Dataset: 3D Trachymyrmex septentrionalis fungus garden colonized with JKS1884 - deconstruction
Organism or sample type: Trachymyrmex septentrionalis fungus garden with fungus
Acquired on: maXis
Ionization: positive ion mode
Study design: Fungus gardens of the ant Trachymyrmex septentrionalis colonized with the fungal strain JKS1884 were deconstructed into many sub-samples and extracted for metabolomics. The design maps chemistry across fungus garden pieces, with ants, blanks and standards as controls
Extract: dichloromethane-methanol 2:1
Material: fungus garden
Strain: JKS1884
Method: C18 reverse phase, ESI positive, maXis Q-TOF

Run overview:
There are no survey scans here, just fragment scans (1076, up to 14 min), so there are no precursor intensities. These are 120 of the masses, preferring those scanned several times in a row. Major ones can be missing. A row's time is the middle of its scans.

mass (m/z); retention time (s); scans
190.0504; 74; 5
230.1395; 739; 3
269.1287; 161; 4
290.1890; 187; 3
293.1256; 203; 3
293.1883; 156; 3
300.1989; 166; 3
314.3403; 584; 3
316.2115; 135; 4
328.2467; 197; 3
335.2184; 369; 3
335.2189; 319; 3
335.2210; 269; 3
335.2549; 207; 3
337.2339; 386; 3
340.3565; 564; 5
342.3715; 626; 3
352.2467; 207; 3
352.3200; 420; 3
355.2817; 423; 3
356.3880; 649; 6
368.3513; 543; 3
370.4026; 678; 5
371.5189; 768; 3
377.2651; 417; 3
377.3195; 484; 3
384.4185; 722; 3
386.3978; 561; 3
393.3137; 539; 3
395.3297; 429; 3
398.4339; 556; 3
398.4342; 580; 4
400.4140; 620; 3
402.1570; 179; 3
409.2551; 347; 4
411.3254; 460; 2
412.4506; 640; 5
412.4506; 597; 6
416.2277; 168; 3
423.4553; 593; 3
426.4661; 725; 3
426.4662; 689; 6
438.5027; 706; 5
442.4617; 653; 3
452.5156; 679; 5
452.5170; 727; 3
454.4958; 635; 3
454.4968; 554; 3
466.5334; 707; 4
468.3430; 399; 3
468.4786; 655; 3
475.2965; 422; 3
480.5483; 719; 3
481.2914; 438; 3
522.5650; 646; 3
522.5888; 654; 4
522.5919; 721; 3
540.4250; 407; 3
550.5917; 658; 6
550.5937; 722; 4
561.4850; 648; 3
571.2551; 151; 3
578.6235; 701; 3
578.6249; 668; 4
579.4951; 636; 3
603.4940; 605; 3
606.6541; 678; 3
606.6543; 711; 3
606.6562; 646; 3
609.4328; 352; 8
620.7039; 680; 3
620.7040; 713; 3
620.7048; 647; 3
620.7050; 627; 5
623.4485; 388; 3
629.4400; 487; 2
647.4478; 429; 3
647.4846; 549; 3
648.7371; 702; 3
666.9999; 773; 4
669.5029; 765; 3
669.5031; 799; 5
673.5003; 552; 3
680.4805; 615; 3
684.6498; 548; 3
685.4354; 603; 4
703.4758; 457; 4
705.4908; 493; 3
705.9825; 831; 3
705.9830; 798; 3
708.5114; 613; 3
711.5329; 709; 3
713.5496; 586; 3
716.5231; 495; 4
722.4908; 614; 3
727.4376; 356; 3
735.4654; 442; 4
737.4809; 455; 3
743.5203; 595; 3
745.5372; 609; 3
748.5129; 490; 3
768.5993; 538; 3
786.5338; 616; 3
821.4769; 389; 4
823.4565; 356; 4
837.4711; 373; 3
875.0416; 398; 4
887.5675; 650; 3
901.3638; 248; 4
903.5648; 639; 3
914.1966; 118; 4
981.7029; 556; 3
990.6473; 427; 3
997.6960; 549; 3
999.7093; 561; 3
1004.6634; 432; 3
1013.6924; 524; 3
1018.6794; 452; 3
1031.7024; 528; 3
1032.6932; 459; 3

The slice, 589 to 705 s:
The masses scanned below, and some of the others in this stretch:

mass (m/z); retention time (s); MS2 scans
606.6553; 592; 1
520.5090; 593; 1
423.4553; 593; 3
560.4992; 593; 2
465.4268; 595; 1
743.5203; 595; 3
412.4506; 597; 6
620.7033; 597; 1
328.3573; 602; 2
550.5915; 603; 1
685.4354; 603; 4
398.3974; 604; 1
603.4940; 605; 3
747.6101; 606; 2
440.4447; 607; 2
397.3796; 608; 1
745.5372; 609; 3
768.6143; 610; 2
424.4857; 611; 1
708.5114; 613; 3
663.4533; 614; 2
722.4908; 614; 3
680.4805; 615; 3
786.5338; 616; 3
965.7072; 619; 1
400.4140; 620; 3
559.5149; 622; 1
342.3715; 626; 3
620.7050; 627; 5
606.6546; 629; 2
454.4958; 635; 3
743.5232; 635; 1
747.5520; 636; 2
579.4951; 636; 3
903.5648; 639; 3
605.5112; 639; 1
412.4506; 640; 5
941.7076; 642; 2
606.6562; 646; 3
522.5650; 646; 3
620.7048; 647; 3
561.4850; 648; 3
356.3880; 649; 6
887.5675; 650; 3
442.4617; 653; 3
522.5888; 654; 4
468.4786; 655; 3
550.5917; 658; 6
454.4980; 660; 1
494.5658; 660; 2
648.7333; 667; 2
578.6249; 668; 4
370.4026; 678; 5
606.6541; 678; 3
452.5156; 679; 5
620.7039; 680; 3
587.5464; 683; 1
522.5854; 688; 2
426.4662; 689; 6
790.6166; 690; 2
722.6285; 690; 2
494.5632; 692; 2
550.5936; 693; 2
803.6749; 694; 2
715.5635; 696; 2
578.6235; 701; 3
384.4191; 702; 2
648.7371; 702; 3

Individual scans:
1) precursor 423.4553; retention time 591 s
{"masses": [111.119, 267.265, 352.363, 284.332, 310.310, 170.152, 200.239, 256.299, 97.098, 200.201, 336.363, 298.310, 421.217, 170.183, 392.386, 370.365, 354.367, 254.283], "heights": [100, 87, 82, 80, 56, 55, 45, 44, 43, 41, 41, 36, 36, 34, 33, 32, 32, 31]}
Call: Ion formula probably C29H59O+. Much of the strong signal is not assigned to this ion.

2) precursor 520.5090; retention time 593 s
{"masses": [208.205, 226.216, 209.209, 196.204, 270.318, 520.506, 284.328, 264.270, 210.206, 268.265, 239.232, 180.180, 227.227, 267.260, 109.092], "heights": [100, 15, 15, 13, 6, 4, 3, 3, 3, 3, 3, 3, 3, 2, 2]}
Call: Ion formula probably C34H66NO2+. A better scan would help confirm this. (p = 0.81).
Peaks: 208.205 C14H26N+; 226.216 C14H28NO+; 520.506 precursor

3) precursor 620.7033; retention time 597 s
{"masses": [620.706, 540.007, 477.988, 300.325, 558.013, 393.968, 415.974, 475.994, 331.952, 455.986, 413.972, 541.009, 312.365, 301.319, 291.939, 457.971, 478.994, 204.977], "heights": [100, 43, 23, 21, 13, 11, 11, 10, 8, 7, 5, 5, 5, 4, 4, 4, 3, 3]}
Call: Reads as inorganic or metal-containing ion. (p = 0.80)

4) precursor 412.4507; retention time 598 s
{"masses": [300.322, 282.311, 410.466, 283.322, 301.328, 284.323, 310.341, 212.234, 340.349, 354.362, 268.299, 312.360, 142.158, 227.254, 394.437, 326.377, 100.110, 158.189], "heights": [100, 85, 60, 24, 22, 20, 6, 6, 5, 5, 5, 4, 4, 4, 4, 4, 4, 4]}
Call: Ion formula C27H58NO+; adduct and structure open. A better scan would help confirm this. Much of the strong signal is not assigned to this ion.

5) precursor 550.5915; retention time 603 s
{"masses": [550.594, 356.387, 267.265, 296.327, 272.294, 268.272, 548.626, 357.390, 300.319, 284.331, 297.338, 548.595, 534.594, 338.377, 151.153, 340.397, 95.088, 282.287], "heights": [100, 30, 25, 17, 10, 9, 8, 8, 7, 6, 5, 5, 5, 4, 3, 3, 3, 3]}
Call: Ion formula probably C37H76NO+.

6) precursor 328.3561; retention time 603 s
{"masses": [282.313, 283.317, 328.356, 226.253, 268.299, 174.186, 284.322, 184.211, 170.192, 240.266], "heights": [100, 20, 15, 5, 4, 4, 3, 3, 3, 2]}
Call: Ion formula C21H46NO+; adduct and structure open. A better scan would help confirm this.

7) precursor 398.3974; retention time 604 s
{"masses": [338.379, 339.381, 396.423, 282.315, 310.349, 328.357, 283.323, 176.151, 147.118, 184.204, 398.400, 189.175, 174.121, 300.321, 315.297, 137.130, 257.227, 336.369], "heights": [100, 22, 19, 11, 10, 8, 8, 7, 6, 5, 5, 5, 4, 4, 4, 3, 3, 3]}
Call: Ion formula probably C25H52NO2+. (p = 0.87).
Peaks: 282.315 C19H40N+; 310.349 C21H44N+ loss of C4H8O2; 328.357 C21H46NO+ loss of C4H6O; 338.379 C23H48N+ loss of C2H4O2; 398.400 precursor

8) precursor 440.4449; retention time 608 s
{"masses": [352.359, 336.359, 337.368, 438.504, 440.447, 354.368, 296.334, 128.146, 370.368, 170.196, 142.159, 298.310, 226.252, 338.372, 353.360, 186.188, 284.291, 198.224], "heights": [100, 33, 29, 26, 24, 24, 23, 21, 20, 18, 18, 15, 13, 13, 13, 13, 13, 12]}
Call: Ion formula probably C28H58NO2+.

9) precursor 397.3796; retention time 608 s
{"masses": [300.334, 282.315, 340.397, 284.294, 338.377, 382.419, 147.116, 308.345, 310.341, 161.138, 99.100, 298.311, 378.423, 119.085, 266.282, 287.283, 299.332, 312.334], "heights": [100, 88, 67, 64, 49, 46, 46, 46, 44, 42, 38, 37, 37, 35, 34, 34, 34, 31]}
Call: Ion formula probably C29H49+. A better scan would help confirm this.

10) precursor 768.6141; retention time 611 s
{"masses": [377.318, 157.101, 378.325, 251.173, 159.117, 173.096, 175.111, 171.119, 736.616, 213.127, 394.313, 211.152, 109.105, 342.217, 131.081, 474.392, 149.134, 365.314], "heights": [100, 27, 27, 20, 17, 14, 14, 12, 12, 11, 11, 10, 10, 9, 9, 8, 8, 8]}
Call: Ion formula probably C48H82NO6+. A better scan would help confirm this.

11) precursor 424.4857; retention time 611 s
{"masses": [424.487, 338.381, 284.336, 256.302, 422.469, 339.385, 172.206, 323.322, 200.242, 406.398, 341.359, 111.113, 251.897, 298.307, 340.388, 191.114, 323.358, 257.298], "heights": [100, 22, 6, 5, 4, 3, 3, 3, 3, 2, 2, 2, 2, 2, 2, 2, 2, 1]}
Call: Ion formula probably C29H62N+. A better scan would help confirm this.

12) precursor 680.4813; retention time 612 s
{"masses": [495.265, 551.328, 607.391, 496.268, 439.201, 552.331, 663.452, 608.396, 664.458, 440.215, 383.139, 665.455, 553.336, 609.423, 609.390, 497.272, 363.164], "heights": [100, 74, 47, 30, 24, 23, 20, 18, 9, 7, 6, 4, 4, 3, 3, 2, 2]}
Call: Likely Tris(2,4-di-tert-butylphenyl)phosphate, CC(C)(C)c1ccc(OP(=O)(Oc2ccc(C(C)(C)C)cc2C(C)(C)C)Oc2ccc(C(C)(C)C)cc2C(C)(C)C)c(C(C)(C)C)c1 (C42H63O4P, [M+NH4]+). (p = 0.80).
Candidates for C42H63O4P [M+NH4]+, with the chance of each: Tris(2,4-di-tert-butylphenyl)phosphate, CC(C)(C)c1ccc(OP(=O)(Oc2ccc(C(C)(C)C)cc2C(C)(C)C)Oc2ccc(C(C)(C)C)cc2C(C)(C)C)c(C(C)(C)C)c1 (80%); not listed (20%)
Peaks: 383.139 C22H24O4P+; 495.265 C30H40O4P+; 551.328 C34H48O4P+; 607.391 C38H56O4P+ loss of C4H11N; 663.452 C42H64O4P+ loss of NH3

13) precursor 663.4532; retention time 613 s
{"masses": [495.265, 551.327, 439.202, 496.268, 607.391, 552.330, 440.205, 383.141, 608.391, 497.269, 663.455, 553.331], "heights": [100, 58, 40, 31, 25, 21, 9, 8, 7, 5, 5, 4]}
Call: Elutes with scan 12, and together they fit one molecule, C42H63O4P, as [M+NH4]+ there and [M+H]+ here. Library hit: Tris(2,4-di-tert-butylphenyl)phosphate; C42H63O4P; [M+H]+; CC(C)(C)c1ccc(OP(=O)(Oc2ccc(C(C)(C)C)cc2C(C)(C)C)Oc2ccc(C(C)(C)C)cc2C(C)(C)C)c(C(C)(C)C)c1.
Peaks: 383.141 C22H24O4P+; 439.202 C26H32O4P+; 495.265 C30H40O4P+; 551.327 C34H48O4P+; 607.391 C38H56O4P+ loss of C4H8; 663.455 precursor

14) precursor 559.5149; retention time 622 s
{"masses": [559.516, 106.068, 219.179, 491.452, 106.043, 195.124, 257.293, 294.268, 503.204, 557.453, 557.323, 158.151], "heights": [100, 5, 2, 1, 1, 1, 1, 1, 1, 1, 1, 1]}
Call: Ion formula C34H68N2NaO2+; adduct and structure open. Another ion of the same compound would help confirm this.

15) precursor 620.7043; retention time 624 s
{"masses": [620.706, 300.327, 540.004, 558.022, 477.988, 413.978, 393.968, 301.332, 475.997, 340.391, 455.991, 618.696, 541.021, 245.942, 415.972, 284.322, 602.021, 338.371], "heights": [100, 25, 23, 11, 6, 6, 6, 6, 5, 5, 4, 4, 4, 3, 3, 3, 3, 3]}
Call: Reads as inorganic or metal-containing ion. A better scan would help confirm this. (p = 0.75)

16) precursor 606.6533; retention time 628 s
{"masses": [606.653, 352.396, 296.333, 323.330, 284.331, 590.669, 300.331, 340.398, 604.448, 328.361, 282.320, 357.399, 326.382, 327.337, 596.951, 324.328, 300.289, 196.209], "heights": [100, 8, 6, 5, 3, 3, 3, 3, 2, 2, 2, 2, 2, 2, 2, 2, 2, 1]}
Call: Formula candidates: C41H84NO+, score 0.26.

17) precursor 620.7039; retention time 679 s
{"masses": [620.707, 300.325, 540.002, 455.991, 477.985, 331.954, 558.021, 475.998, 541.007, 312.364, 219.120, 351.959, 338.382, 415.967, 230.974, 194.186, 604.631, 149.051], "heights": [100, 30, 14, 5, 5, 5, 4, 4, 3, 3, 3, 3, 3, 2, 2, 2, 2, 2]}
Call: Reads as inorganic or metal-containing ion. A better scan would help confirm this. (p = 0.67)

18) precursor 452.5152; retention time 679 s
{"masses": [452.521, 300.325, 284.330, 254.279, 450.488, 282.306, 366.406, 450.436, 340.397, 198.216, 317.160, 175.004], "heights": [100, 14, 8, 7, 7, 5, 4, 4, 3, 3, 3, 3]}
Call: Ion formula probably C31H66N+. A better scan would help confirm this.

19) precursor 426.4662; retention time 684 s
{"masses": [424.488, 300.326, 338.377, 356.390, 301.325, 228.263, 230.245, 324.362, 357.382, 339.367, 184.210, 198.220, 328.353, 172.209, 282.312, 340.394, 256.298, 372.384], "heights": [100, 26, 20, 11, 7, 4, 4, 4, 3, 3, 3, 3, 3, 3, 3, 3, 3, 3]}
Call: Ion formula probably C28H60NO+. A better scan would help confirm this.

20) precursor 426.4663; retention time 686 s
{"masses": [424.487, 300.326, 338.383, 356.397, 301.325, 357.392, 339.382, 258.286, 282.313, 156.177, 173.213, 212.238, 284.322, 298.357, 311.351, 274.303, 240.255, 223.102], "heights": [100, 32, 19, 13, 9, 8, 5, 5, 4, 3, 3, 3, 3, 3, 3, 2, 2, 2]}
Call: Ion formula C28H60NO+; adduct and structure open. A better scan would help confirm this. Much of the strong signal is not assigned to this ion.

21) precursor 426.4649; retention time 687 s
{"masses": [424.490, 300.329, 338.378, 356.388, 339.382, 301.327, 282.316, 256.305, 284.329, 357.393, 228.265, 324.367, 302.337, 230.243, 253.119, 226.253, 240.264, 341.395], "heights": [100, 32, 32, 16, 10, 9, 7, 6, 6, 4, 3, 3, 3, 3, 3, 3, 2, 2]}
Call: Ion formula probably C28H60NO+. A better scan would help confirm this.

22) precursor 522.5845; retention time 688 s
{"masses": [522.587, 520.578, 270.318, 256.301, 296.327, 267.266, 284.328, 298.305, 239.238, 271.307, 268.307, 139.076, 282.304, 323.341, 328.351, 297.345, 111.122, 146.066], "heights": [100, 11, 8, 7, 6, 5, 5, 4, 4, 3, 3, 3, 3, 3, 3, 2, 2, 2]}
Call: Fragments with one fitting formula: 139.076 C8H11O2+.

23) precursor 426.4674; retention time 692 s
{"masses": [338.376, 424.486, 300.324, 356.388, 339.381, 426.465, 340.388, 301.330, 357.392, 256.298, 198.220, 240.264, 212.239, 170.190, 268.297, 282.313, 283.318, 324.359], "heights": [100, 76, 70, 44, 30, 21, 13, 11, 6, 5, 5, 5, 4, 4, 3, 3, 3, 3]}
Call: Ion formula probably C28H60NO+. A better scan would help confirm this.

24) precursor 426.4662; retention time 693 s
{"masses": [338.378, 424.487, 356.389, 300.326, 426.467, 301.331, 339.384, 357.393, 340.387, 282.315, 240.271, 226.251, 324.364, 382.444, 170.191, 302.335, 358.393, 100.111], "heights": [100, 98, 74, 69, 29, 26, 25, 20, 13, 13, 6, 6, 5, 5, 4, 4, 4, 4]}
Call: Ion formula probably C28H60NO+. A better scan would help confirm this. (p = 0.81).
Peaks: 170.191 C11H24N+; 282.315 C19H40N+; 300.326 C19H42NO+; 324.364 C22H46N+; 338.378 C23H48N+ loss of C5H12O; 356.389 C23H50NO+ loss of C5H10; 426.467 precursor

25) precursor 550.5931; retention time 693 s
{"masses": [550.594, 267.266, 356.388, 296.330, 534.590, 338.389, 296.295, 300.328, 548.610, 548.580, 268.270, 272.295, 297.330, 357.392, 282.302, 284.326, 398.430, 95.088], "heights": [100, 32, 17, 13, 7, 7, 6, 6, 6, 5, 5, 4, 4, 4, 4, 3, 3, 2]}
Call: Ion formula probably C37H76NO+. A better scan would help confirm this.

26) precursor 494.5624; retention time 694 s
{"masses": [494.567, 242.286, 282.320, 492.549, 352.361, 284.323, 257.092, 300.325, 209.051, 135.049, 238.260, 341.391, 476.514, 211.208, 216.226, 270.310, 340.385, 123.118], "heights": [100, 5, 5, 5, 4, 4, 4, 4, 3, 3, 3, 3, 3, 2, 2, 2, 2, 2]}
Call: Ion formula probably C34H72N+. A better scan would help confirm this.

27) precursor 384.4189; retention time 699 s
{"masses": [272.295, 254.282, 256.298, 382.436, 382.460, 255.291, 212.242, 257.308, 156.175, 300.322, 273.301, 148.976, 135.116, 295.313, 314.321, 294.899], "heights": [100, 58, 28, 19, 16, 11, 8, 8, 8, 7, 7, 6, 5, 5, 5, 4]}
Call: Ion formula probably C25H54NO+.

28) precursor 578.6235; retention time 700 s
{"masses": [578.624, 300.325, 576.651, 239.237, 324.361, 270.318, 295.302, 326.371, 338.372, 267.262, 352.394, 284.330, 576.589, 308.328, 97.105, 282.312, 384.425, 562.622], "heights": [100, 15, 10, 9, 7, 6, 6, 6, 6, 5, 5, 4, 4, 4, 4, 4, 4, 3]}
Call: Ion formula probably C39H80NO+. A better scan would help confirm this.

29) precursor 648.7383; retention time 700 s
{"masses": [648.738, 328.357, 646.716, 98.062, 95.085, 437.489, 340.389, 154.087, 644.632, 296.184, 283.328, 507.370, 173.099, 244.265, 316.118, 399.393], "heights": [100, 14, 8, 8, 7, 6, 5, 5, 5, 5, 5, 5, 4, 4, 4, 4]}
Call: Ion formula probably C45H94N+. A better scan would help confirm this.

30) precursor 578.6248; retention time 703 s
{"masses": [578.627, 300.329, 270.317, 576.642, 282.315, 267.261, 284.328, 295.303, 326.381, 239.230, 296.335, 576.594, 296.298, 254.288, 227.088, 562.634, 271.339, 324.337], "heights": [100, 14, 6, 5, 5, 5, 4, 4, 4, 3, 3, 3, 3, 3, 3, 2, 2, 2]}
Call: Ion formula probably C39H80NO+. A better scan would help confirm this.

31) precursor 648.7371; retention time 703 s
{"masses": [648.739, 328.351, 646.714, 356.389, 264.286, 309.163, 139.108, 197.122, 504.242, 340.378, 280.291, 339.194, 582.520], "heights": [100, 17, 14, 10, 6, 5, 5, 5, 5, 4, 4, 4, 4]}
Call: Ion formula probably C45H94N+. A better scan would help confirm this.

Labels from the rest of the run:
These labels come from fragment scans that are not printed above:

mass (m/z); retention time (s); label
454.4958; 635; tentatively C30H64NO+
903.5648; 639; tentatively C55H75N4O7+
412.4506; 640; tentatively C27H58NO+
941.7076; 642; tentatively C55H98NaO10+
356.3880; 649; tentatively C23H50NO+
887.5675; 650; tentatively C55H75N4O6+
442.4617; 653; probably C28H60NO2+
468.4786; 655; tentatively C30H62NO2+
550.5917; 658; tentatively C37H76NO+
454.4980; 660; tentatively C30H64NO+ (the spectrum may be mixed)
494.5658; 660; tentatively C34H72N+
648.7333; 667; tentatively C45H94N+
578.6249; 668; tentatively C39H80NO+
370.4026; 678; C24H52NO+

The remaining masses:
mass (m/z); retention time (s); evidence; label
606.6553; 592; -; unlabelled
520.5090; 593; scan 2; tentatively C34H66NO2+
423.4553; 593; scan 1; tentatively C29H59O+ (the spectrum may be mixed)
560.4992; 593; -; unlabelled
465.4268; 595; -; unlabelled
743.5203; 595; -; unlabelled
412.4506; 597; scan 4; probably C27H58NO+ (the spectrum may be mixed)
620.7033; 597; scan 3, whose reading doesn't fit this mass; unlabelled
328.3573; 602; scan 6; probably C21H46NO+
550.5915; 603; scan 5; tentatively C37H76NO+
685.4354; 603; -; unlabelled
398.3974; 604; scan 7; tentatively C25H52NO2+
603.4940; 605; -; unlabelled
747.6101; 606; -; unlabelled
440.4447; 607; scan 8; tentatively C28H58NO2+
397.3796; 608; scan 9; tentatively C29H49+
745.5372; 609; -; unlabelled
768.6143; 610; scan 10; tentatively C48H82NO6+
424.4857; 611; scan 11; tentatively C29H62N+
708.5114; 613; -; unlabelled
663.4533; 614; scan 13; putatively Tris(2,4-di-tert-butylphenyl)phosphate, C42H63O4P [M+H]+, usually a lab contaminant
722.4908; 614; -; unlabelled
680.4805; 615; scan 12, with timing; probably [M+NH4]+ of the molecule that gives 663.4533 (putatively Tris(2,4-di-tert-butylphenyl)phosphate), usually a lab contaminant
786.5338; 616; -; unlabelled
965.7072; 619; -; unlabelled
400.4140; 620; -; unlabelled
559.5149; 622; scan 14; probably C34H68N2NaO2+
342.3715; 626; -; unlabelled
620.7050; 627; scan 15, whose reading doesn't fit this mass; unlabelled
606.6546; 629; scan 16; unlabelled
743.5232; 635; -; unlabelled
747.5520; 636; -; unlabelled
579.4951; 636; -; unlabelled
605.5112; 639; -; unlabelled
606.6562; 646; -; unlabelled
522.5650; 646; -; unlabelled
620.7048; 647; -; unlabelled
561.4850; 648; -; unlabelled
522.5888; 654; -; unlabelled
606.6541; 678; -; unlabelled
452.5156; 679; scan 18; tentatively C31H66N+
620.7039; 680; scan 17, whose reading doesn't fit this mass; unlabelled
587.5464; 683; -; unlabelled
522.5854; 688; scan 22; unlabelled
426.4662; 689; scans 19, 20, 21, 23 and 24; tentatively C28H60NO+
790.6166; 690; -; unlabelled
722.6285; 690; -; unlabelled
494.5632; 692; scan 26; tentatively C34H72N+
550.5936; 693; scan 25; tentatively C37H76NO+
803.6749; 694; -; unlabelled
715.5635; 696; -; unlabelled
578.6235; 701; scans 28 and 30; tentatively C39H80NO+
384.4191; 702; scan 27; tentatively C25H54NO+
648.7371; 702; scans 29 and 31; tentatively C45H94N+

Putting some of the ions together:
- At 614 s, 2 masses probably come from one molecule, putatively Tris(2,4-di-tert-butylphenyl)phosphate (C42H63O4P), usually a lab contaminant: 663.4533 [M+H]+ and 680.4805 [M+NH4]+.